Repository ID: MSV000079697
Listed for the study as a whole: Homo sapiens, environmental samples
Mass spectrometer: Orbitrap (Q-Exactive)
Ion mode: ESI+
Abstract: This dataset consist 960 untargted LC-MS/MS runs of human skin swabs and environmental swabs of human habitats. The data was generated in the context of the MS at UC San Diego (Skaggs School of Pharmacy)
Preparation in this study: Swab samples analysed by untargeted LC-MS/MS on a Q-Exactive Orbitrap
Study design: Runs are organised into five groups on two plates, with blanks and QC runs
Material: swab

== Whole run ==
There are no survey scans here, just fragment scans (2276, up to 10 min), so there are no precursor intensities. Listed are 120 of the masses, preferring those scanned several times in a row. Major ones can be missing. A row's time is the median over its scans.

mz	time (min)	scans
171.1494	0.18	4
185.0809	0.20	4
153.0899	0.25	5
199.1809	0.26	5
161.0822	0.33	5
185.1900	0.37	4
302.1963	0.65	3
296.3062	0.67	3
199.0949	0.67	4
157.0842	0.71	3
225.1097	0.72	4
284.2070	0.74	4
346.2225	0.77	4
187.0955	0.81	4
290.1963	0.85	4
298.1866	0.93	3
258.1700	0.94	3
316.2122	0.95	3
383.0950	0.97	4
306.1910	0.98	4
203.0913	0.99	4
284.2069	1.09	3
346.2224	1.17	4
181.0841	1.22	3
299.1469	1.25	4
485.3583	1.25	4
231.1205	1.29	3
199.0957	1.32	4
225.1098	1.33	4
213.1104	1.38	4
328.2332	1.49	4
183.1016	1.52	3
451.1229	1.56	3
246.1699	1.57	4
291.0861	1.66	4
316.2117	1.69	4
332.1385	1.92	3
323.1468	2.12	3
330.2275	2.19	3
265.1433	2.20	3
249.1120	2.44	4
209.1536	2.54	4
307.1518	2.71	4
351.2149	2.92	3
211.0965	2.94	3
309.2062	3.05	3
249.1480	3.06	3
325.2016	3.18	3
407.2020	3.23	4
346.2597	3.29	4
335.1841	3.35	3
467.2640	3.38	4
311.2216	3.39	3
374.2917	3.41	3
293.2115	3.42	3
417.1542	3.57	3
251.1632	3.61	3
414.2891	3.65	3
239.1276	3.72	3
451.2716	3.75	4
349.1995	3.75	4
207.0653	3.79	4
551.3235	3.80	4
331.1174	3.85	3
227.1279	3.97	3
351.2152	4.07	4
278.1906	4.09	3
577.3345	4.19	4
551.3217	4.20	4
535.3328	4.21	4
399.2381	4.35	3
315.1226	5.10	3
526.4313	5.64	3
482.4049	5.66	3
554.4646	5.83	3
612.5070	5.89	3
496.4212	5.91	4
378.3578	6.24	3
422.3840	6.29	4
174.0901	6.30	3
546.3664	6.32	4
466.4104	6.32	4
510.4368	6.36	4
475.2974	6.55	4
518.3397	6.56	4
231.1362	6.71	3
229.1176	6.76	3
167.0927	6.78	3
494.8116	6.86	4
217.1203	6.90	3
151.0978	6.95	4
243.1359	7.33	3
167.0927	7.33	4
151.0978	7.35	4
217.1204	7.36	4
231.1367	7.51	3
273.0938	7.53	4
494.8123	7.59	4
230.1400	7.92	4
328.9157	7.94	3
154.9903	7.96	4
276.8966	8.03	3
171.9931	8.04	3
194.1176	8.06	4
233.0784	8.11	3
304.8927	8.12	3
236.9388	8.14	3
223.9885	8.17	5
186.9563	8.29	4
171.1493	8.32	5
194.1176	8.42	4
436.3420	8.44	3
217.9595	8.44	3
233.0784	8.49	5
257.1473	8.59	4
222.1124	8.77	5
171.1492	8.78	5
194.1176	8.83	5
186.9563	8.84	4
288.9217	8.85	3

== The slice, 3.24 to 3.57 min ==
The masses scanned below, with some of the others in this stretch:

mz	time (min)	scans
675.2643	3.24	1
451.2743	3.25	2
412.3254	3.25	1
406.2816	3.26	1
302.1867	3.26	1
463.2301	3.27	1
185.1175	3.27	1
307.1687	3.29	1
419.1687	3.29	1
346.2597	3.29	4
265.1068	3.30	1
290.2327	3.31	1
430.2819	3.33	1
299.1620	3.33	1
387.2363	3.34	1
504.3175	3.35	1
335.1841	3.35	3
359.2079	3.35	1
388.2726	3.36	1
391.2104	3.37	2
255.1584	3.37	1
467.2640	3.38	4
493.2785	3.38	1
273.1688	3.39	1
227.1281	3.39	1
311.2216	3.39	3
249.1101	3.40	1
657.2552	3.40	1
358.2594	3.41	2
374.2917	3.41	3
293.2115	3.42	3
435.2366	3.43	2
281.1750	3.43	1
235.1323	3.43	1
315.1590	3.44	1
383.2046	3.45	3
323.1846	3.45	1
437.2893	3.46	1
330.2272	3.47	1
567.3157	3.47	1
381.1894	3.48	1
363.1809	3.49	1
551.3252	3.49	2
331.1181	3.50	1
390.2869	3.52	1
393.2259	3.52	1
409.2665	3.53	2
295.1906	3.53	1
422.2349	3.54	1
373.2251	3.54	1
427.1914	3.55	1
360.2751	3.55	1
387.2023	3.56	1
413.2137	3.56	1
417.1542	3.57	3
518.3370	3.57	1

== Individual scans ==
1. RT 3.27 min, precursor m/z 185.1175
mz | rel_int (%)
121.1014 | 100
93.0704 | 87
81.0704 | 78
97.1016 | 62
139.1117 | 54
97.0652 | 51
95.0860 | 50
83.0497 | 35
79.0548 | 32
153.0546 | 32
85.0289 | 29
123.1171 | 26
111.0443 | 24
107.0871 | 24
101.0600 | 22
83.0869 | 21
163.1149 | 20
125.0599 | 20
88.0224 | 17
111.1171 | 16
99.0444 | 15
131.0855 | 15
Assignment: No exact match. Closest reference: Allyl hexanoate, C=CCOC(=O)CCCCC ([M+H]+ 157.1223), shifted by +27.9949 (+CO). (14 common, 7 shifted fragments) That gives C10H16O3 ([M+H]+). Treat the relationship as a lead only.
Annotated peaks: 139.1117 C9H15O+ loss of CH2O2; 125.0599 C7H9O2+ loss of C3H8O; 121.1014 C9H13+ loss of CH2O2 + H2O; 111.1171 C8H15+ loss of C2H2O3; 111.0443 C6H7O2+ loss of C4H10O; 101.0600 C5H9O2+ loss of C5H8O; 99.0444 C5H7O2+ loss of C5H10O; 97.1016 C7H13+ loss of C3H4O3; 97.0652 C6H9O+ loss of C4H8O2; 95.0860 C7H11+ loss of C3H6O3; 93.0704 C7H9+ loss of C3H8O3; 85.0289 C4H5O2+ loss of C6H12O; 83.0497 C5H7O+ loss of C5H10O2; 81.0704 C6H9+ loss of C4H8O3; 79.0548 C6H7+ loss of C4H10O3

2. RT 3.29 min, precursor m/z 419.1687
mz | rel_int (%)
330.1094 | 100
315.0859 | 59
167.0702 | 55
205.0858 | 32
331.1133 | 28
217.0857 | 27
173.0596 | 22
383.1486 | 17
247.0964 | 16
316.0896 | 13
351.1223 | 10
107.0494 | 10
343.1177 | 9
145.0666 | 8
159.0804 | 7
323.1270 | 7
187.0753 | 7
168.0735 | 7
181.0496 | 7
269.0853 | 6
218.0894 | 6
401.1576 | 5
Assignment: [M+H]+ of C22H26O8; probably syringaresinol, COc1cc(C2OCC3C(c4cc(OC)c(O)c(OC)c4)OCC23)cc(OC)c1O or a near isomer. Confidence 0.80.
Possible structures for C22H26O8 [M+H]+ (probability): syringaresinol, COc1cc(C2OCC3C(c4cc(OC)c(O)c(OC)c4)OCC23)cc(OC)c1O 0.33; not listed 0.67
Annotated peaks: 383.1486 C22H23O6+ loss of 2 H2O; 351.1223 C21H19O5+; 343.1177 C19H19O6+ loss of C3H8O2; 330.1094 C18H18O6+•; 323.1270 C20H19O4+; 315.0859 C17H15O6+ loss of C5H12O2; 247.0964 C14H15O4+ loss of C8H12O4; 217.0857 C13H13O3+; 205.0858 C12H13O3+; 187.0753 C12H11O2+; 181.0496 C9H9O4+; 173.0596 C11H9O2+; 167.0702 C9H11O3+; 159.0804 C11H11O+; 107.0494 C7H7O+

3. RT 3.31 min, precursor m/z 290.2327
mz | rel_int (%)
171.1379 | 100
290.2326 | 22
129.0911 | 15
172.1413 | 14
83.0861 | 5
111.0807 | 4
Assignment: Tentative composition C15H32NO4+. This ion alone may not settle the call. Confidence 0.64.
Annotated peaks: 290.2326 C15H32NO4+ (precursor); 171.1379 C10H19O2+ loss of C5H13NO2; 129.0911 C7H13O2+ loss of C8H19NO2; 111.0807 C7H11O+; 83.0861 C6H11+

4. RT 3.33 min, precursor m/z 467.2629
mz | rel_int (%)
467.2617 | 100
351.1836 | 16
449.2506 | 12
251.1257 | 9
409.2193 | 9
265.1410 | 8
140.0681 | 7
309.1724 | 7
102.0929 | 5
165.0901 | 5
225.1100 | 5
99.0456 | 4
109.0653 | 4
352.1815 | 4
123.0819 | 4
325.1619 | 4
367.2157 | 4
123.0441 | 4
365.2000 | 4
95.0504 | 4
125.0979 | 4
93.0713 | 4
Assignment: Composition C23H40NaO8+; not identified further. A better scan would help confirm this.

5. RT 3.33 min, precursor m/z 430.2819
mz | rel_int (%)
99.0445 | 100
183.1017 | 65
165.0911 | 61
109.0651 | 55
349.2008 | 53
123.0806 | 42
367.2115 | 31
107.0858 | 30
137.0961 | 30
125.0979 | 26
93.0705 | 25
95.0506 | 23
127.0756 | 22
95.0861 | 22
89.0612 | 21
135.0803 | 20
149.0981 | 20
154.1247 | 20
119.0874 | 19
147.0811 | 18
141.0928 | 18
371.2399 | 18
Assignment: Low-mass fragments fit 137.0961 C9H13O+, 127.0756 C7H11O2+, 109.0651 C7H9O+, 107.0858 C8H11+, 99.0445 C5H7O2+, 95.0861 C7H11+, 93.0705 C7H9+. Candidate ion formulas, none certain: C22H40NO7+ 0.10. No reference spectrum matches.

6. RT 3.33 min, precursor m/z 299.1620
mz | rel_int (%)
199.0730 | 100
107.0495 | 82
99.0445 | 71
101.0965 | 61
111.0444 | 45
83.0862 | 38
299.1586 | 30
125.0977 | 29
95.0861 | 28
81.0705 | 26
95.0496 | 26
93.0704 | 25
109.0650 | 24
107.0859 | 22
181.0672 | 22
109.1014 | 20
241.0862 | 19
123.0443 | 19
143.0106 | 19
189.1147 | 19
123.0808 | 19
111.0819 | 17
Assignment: [M+H]+ of C12H27O6P; best candidate, uncertain: Bis(2-butoxyethyl) hydrogen phosphate, CCCCOCCOP(=O)(O)OCCOCCCC. Confidence 0.58.
Possible structures for C12H27O6P [M+H]+ (probability): Bis(2-butoxyethyl) hydrogen phosphate, CCCCOCCOP(=O)(O)OCCOCCCC 0.58; not listed 0.42
Annotated peaks: 199.0730 C6H16O5P+ loss of C6H12O; 143.0106 C2H8O5P+ loss of C10H20O; 123.0443 C7H7O2+; 111.0444 C6H7O2+; 109.1014 C8H13+; 109.0650 C7H9O+; 107.0859 C8H11+; 107.0495 C7H7O+; 101.0965 C6H13O+ loss of C6H15O5P; 99.0445 C5H7O2+; 95.0861 C7H11+; 95.0496 C6H7O+; 93.0704 C7H9+; 83.0862 C6H11+; 81.0705 C6H9+

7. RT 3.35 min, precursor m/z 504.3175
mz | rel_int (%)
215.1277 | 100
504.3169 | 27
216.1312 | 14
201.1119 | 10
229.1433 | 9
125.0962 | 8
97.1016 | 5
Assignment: Candidate ion formulas, none certain: C25H46NO9+ 0.73. The first would be C25H42O9 as [M+NH4]+. Assuming C25H46NO9+: fragments: 229.1433 C12H21O4+, 215.1277 C11H19O4+, 201.1119 C10H17O4+, 97.1016 C7H13+. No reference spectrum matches. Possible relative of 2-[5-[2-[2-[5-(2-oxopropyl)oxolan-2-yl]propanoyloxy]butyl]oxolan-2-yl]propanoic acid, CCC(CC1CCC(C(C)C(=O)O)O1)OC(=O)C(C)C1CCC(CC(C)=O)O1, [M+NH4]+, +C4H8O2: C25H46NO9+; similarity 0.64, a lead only.

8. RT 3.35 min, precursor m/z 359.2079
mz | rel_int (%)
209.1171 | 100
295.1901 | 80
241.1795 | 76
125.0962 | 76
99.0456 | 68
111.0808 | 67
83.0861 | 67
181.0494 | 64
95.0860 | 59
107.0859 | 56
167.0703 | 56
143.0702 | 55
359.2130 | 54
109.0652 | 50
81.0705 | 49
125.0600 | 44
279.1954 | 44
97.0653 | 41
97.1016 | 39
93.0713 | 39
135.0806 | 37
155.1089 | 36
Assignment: Low-mass fragments fit 135.0806 C9H11O+, 125.0600 C7H9O2+, 111.0808 C7H11O+, 109.0652 C7H9O+, 107.0859 C8H11+, 97.1016 C7H13+, 97.0653 C6H9O+, 95.0860 C7H11+, 83.0861 C6H11+, 81.0705 C6H9+. Candidate ion formulas, none certain: C18H31O7+ 0.33. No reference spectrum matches.

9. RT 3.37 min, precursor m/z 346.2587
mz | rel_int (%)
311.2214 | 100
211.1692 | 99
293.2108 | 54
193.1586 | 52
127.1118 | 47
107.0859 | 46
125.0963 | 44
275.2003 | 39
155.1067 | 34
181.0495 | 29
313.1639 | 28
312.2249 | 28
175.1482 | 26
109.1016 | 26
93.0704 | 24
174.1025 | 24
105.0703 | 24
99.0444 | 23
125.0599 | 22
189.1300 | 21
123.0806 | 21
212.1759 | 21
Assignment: C18H36NO5+; most likely C18H32O5 as [M+NH4]+. No structure assigned. Confidence 0.89.
Annotated peaks: 311.2214 C18H31O4+ loss of H2O + NH3; 293.2108 C18H29O3+ loss of 2 H2O + NH3; 275.2003 C18H27O2+; 211.1692 C13H23O2+ loss of C5H13NO3; 175.1482 C13H19+; 155.1067 C9H15O2+ loss of C9H21NO3; 127.1118 C8H15O+; 125.0599 C7H9O2+; 109.1016 C8H13+; 107.0859 C8H11+; 105.0703 C8H9+; 99.0444 C5H7O2+; 93.0704 C7H9+

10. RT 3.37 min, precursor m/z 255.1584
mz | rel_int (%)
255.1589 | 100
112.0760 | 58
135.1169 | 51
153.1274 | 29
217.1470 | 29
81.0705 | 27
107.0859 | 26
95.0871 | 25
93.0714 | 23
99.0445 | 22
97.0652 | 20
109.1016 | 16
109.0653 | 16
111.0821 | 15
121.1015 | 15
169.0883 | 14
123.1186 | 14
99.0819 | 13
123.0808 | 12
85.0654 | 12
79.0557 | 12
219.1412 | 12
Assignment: Composition C14H23O4+; not identified further.

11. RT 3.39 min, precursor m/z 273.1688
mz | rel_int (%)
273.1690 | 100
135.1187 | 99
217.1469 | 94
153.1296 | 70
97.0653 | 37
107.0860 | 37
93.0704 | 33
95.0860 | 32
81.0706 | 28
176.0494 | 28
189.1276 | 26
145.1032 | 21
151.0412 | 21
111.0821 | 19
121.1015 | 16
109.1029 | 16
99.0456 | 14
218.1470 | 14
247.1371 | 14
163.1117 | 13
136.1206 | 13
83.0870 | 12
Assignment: Tentative composition C14H25O5+. This ion alone may not settle the call. Some main peaks are unassigned, so the spectrum may be mixed.

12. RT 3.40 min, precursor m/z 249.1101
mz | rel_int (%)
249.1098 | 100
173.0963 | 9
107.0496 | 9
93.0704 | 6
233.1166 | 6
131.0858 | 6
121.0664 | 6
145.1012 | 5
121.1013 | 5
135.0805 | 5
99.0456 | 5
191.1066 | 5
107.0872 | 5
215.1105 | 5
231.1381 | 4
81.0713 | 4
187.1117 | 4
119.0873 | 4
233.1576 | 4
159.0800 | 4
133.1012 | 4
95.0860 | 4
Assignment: Composition C12H18NaO4+; not identified further. A better scan would help confirm this.

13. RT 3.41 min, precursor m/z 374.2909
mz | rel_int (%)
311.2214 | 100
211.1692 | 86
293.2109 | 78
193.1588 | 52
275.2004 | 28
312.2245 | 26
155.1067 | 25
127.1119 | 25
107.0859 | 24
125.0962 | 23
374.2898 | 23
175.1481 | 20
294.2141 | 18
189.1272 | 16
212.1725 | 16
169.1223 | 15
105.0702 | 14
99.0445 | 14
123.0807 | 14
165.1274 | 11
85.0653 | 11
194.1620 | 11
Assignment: Tentative composition C20H40NO5+. A better scan would help confirm this. Confidence 0.84.
Annotated peaks: 374.2898 C20H40NO5+ (precursor); 311.2214 C18H31O4+; 293.2109 C18H29O3+; 275.2004 C18H27O2+; 211.1692 C13H23O2+ loss of C7H17NO3; 193.1588 C13H21O+; 189.1272 C13H17O+; 175.1481 C13H19+; 169.1223 C10H17O2+; 165.1274 C11H17O+; 155.1067 C9H15O2+; 127.1119 C8H15O+; 107.0859 C8H11+; 105.0702 C8H9+; 99.0445 C5H7O2+; 85.0653 C5H9O+

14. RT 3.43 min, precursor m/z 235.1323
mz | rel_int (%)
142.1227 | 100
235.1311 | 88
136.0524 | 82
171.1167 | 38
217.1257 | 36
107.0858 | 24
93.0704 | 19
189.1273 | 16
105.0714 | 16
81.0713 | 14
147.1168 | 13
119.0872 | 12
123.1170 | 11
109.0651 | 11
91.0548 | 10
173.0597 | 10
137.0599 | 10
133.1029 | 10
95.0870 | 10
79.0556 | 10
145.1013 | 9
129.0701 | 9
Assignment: Mass differences fit CH2O2 to 189.1273, CH2O2 + H2O to 171.1167. Low-mass fragments fit 171.1167 C13H15+, 147.1168 C11H15+, 145.1013 C11H13+, 142.1227 C8H16NO+, 129.0701 C10H9+, 123.1170 C9H15+, 109.0651 C7H9O+, 107.0858 C8H11+, 93.0704 C7H9+, 91.0548 C7H7+. No confident formula. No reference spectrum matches.

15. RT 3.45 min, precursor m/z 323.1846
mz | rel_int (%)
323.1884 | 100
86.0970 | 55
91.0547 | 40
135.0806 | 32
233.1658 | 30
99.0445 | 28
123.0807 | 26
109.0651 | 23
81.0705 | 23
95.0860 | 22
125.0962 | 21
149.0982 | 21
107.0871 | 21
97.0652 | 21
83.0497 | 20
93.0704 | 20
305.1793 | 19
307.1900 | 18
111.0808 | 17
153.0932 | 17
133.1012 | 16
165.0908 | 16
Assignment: Low-mass fragments fit 135.0806 C9H11O+, 133.1012 C10H13+, 111.0808 C7H11O+, 109.0651 C7H9O+, 99.0445 C5H7O2+, 97.0652 C6H9O+, 95.0860 C7H11+, 93.0704 C7H9+, 91.0547 C7H7+, 86.0970 C5H12N+, 83.0497 C5H7O+, 81.0705 C6H9+. Commonly read as 91.0547 (benzyl or tropylium), 86.0970 (leucine or isoleucine immonium), though other structures fit. No confident formula. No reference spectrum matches.

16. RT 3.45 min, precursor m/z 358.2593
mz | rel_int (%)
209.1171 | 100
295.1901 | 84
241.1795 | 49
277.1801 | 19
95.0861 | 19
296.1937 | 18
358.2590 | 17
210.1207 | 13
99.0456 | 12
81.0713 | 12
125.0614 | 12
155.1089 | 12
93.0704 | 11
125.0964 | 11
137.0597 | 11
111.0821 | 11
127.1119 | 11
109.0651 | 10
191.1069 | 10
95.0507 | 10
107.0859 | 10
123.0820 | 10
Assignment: C19H36NO5+; most likely C19H32O5 as [M+NH4]+. No structure assigned. A better scan would help confirm this. Confidence 0.71.
Annotated peaks: 358.2590 C19H36NO5+ (precursor); 295.1901 C17H27O4+; 277.1801 C17H25O3+; 241.1795 C14H25O3+ loss of C5H11NO2; 191.1069 C12H15O2+; 137.0597 C8H9O2+; 127.1119 C8H15O+; 109.0651 C7H9O+; 107.0859 C8H11+; 95.0861 C7H11+; 93.0704 C7H9+

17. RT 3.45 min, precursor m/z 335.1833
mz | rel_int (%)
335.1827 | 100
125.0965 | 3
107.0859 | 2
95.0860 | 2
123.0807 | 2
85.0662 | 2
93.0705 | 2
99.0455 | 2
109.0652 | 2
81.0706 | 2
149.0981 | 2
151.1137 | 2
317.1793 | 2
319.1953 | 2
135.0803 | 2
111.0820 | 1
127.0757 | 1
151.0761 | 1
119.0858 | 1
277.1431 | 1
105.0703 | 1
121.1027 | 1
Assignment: Tentative composition C17H28NaO5+. A better scan would help confirm this.

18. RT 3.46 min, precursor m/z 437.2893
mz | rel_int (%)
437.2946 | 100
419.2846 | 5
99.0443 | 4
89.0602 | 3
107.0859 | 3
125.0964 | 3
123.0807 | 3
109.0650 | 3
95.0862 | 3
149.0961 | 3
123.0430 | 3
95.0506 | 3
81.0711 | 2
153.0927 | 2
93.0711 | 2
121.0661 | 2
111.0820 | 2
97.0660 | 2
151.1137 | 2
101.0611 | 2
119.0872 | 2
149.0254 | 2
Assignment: Low-mass fragments fit 149.0961 C10H13O+, 109.0650 C7H9O+, 107.0859 C8H11+, 99.0443 C5H7O2+, 95.0862 C7H11+, 89.0602 C4H9O2+. Commonly read as 89.0602 (polyethylene glycol unit), though other structures fit. No confident formula. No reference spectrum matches.

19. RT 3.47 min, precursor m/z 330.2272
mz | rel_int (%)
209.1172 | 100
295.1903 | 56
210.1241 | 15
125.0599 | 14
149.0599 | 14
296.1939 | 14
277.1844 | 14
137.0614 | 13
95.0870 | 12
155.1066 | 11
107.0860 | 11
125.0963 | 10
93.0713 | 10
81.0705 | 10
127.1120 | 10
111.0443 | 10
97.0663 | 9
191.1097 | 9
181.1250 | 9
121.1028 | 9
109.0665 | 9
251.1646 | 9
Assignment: C17H32NO5+; most likely C17H28O5 as [M+NH4]+. No structure assigned.

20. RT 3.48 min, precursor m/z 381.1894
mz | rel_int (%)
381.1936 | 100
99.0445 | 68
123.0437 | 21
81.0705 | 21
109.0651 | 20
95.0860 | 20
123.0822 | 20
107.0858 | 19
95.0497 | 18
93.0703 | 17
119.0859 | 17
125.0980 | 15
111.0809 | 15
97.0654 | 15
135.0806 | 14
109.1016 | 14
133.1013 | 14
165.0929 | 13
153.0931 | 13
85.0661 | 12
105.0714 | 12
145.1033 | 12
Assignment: Low-mass fragments fit 135.0806 C9H11O+, 133.1013 C10H13+, 119.0859 C9H11+, 111.0809 C7H11O+, 109.1016 C8H13+, 109.0651 C7H9O+, 107.0858 C8H11+, 99.0445 C5H7O2+, 97.0654 C6H9O+, 95.0860 C7H11+, 95.0497 C6H7O+, 93.0703 C7H9+, 81.0705 C6H9+. No confident formula. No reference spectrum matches.

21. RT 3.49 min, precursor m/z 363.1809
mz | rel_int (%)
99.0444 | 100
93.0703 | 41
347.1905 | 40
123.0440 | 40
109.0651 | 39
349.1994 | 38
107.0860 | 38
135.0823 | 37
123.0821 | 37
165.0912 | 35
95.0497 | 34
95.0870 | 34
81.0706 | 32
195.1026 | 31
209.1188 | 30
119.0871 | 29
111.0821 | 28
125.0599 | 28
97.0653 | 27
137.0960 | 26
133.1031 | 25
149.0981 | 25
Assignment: Low-mass fragments fit 125.0599 C7H9O2+, 109.0651 C7H9O+, 107.0860 C8H11+, 99.0444 C5H7O2+, 97.0653 C6H9O+, 95.0497 C6H7O+, 93.0703 C7H9+, 81.0706 C6H9+. No confident formula. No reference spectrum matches.

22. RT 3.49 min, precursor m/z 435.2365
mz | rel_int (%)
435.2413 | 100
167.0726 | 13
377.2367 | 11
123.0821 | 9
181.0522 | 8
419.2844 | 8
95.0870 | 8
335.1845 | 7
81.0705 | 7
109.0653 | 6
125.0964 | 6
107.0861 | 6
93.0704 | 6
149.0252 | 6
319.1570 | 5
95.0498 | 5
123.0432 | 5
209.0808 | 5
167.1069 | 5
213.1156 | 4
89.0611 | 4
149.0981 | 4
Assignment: Low-mass fragments fit 109.0653 C7H9O+, 107.0861 C8H11+, 95.0498 C6H7O+, 93.0704 C7H9+, 81.0705 C6H9+. No confident formula. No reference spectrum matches.

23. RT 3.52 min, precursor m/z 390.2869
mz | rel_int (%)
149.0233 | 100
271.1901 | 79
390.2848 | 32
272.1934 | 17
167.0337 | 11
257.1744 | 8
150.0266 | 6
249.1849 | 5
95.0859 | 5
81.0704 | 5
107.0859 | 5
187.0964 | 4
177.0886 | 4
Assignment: Tentative composition C20H40NO6+. A better scan would help confirm this. Confidence 0.67.
Annotated peaks: 390.2848 C20H40NO6+ (precursor); 271.1901 C15H27O4+ loss of C5H13NO2; 257.1744 C14H25O4+ loss of C6H15NO2; 187.0964 C9H15O4+; 167.0337 C8H7O4+; 149.0233 C8H5O3+; 107.0859 C8H11+; 95.0859 C7H11+; 81.0704 C6H9+

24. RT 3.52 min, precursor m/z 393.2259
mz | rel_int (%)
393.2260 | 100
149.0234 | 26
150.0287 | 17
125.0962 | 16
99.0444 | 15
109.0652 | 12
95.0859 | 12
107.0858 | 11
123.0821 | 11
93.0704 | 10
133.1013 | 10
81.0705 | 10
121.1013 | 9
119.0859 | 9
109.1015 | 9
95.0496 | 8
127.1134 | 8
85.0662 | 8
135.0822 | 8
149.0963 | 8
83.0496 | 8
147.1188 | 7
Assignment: Tentative composition C22H33O6+. A better scan would help confirm this. Confidence 0.86.
Annotated peaks: 393.2260 C22H33O6+ (precursor); 149.0963 C10H13O+; 149.0234 C8H5O3+; 133.1013 C10H13+; 121.1013 C9H13+; 119.0859 C9H11+; 109.1015 C8H13+; 109.0652 C7H9O+; 107.0858 C8H11+; 99.0444 C5H7O2+; 95.0859 C7H11+; 95.0496 C6H7O+; 93.0704 C7H9+; 83.0496 C5H7O+; 81.0705 C6H9+

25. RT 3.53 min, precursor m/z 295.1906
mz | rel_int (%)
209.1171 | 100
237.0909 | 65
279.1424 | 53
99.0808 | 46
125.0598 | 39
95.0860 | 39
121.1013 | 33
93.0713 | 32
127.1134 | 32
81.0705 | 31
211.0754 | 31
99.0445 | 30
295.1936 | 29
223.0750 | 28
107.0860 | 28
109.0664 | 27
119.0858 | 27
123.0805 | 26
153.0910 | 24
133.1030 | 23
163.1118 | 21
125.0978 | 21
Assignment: Appears at about the same time as scan 19, and the two masses fit one molecule, C17H28O5, as [M+NH4]+ there and [M+H-H2O]+ here. So this ion is probably C17H27O4+.
Annotated peaks: 295.1936 C17H27O4+ (precursor); 209.1171 C12H17O3+ loss of C5H10O; 163.1118 C11H15O+ loss of C6H12O3; 153.0910 C9H13O2+ loss of C8H14O2; 125.0598 C7H9O2+ loss of C10H18O2; 121.1013 C9H13+ loss of C8H14O4; 119.0858 C9H11+ loss of C8H16O4; 107.0860 C8H11+ loss of C9H16O4; 99.0808 C6H11O+ loss of C11H16O3; 99.0445 C5H7O2+ loss of C12H20O2; 95.0860 C7H11+; 81.0705 C6H9+

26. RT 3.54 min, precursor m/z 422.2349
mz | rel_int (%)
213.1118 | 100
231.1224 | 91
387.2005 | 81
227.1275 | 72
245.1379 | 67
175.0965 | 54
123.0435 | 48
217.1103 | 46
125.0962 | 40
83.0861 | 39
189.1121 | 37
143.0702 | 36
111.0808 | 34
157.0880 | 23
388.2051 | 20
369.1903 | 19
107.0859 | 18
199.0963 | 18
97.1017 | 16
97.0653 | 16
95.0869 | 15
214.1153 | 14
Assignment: Low-mass fragments fit 111.0808 C7H11O+, 107.0859 C8H11+, 97.1017 C7H13+, 97.0653 C6H9O+, 83.0861 C6H11+. No confident formula. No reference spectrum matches.

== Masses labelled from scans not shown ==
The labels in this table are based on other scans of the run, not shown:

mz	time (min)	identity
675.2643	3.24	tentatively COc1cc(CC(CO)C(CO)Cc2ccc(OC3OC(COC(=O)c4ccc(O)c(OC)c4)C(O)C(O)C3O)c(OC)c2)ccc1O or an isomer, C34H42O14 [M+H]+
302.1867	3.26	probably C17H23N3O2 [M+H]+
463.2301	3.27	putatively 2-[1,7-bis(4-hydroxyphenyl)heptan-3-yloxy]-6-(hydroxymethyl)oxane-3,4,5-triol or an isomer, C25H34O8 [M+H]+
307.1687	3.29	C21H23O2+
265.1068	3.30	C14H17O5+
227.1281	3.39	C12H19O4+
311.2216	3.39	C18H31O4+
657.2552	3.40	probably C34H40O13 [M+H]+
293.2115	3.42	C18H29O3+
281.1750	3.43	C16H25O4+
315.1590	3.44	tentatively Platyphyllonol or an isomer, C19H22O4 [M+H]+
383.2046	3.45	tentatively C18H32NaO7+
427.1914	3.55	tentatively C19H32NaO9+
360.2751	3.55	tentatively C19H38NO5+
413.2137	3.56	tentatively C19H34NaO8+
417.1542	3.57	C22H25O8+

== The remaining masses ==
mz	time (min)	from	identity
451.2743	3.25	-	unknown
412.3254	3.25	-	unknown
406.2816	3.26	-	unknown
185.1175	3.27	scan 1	probably C10H16O3 [M+H]+
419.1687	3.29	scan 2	likely syringaresinol or an isomer, C22H26O8 [M+H]+
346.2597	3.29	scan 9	probably C18H32O5 [M+NH4]+
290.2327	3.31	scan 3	tentatively C15H32NO4+
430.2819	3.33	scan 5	unknown
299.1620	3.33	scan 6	tentatively Bis(2-butoxyethyl) hydrogen phosphate, C12H27O6P [M+H]+, usually a lab contaminant
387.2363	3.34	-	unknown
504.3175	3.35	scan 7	unknown
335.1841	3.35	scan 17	tentatively C17H28NaO5+
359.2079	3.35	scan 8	unknown
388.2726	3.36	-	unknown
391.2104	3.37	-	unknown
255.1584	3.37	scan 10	probably C14H23O4+
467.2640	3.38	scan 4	probably C23H40NaO8+
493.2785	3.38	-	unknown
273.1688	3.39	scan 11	tentatively C14H25O5+ (the spectrum may be mixed)
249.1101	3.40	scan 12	probably C12H18NaO4+
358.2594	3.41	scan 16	probably C19H32O5 [M+NH4]+
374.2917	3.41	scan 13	tentatively C20H40NO5+
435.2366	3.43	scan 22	unknown
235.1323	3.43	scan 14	unknown
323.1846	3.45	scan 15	unknown
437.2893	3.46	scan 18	unknown
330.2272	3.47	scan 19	probably C17H28O5 [M+NH4]+
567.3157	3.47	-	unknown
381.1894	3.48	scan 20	unknown
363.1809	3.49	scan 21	unknown
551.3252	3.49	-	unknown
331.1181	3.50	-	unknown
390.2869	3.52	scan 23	tentatively C20H40NO6+
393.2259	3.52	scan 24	tentatively C22H33O6+
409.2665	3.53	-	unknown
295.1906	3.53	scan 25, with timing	probably [M+H-H2O]+ of the molecule that gives 330.2272 (C17H28O5)
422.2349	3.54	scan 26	unknown
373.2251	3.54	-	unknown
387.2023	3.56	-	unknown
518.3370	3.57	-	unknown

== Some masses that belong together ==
- At 3.47 min, 2 masses probably come from one molecule, C17H28O5: 330.2272 [M+NH4]+ and 295.1906 [M+H-H2O]+.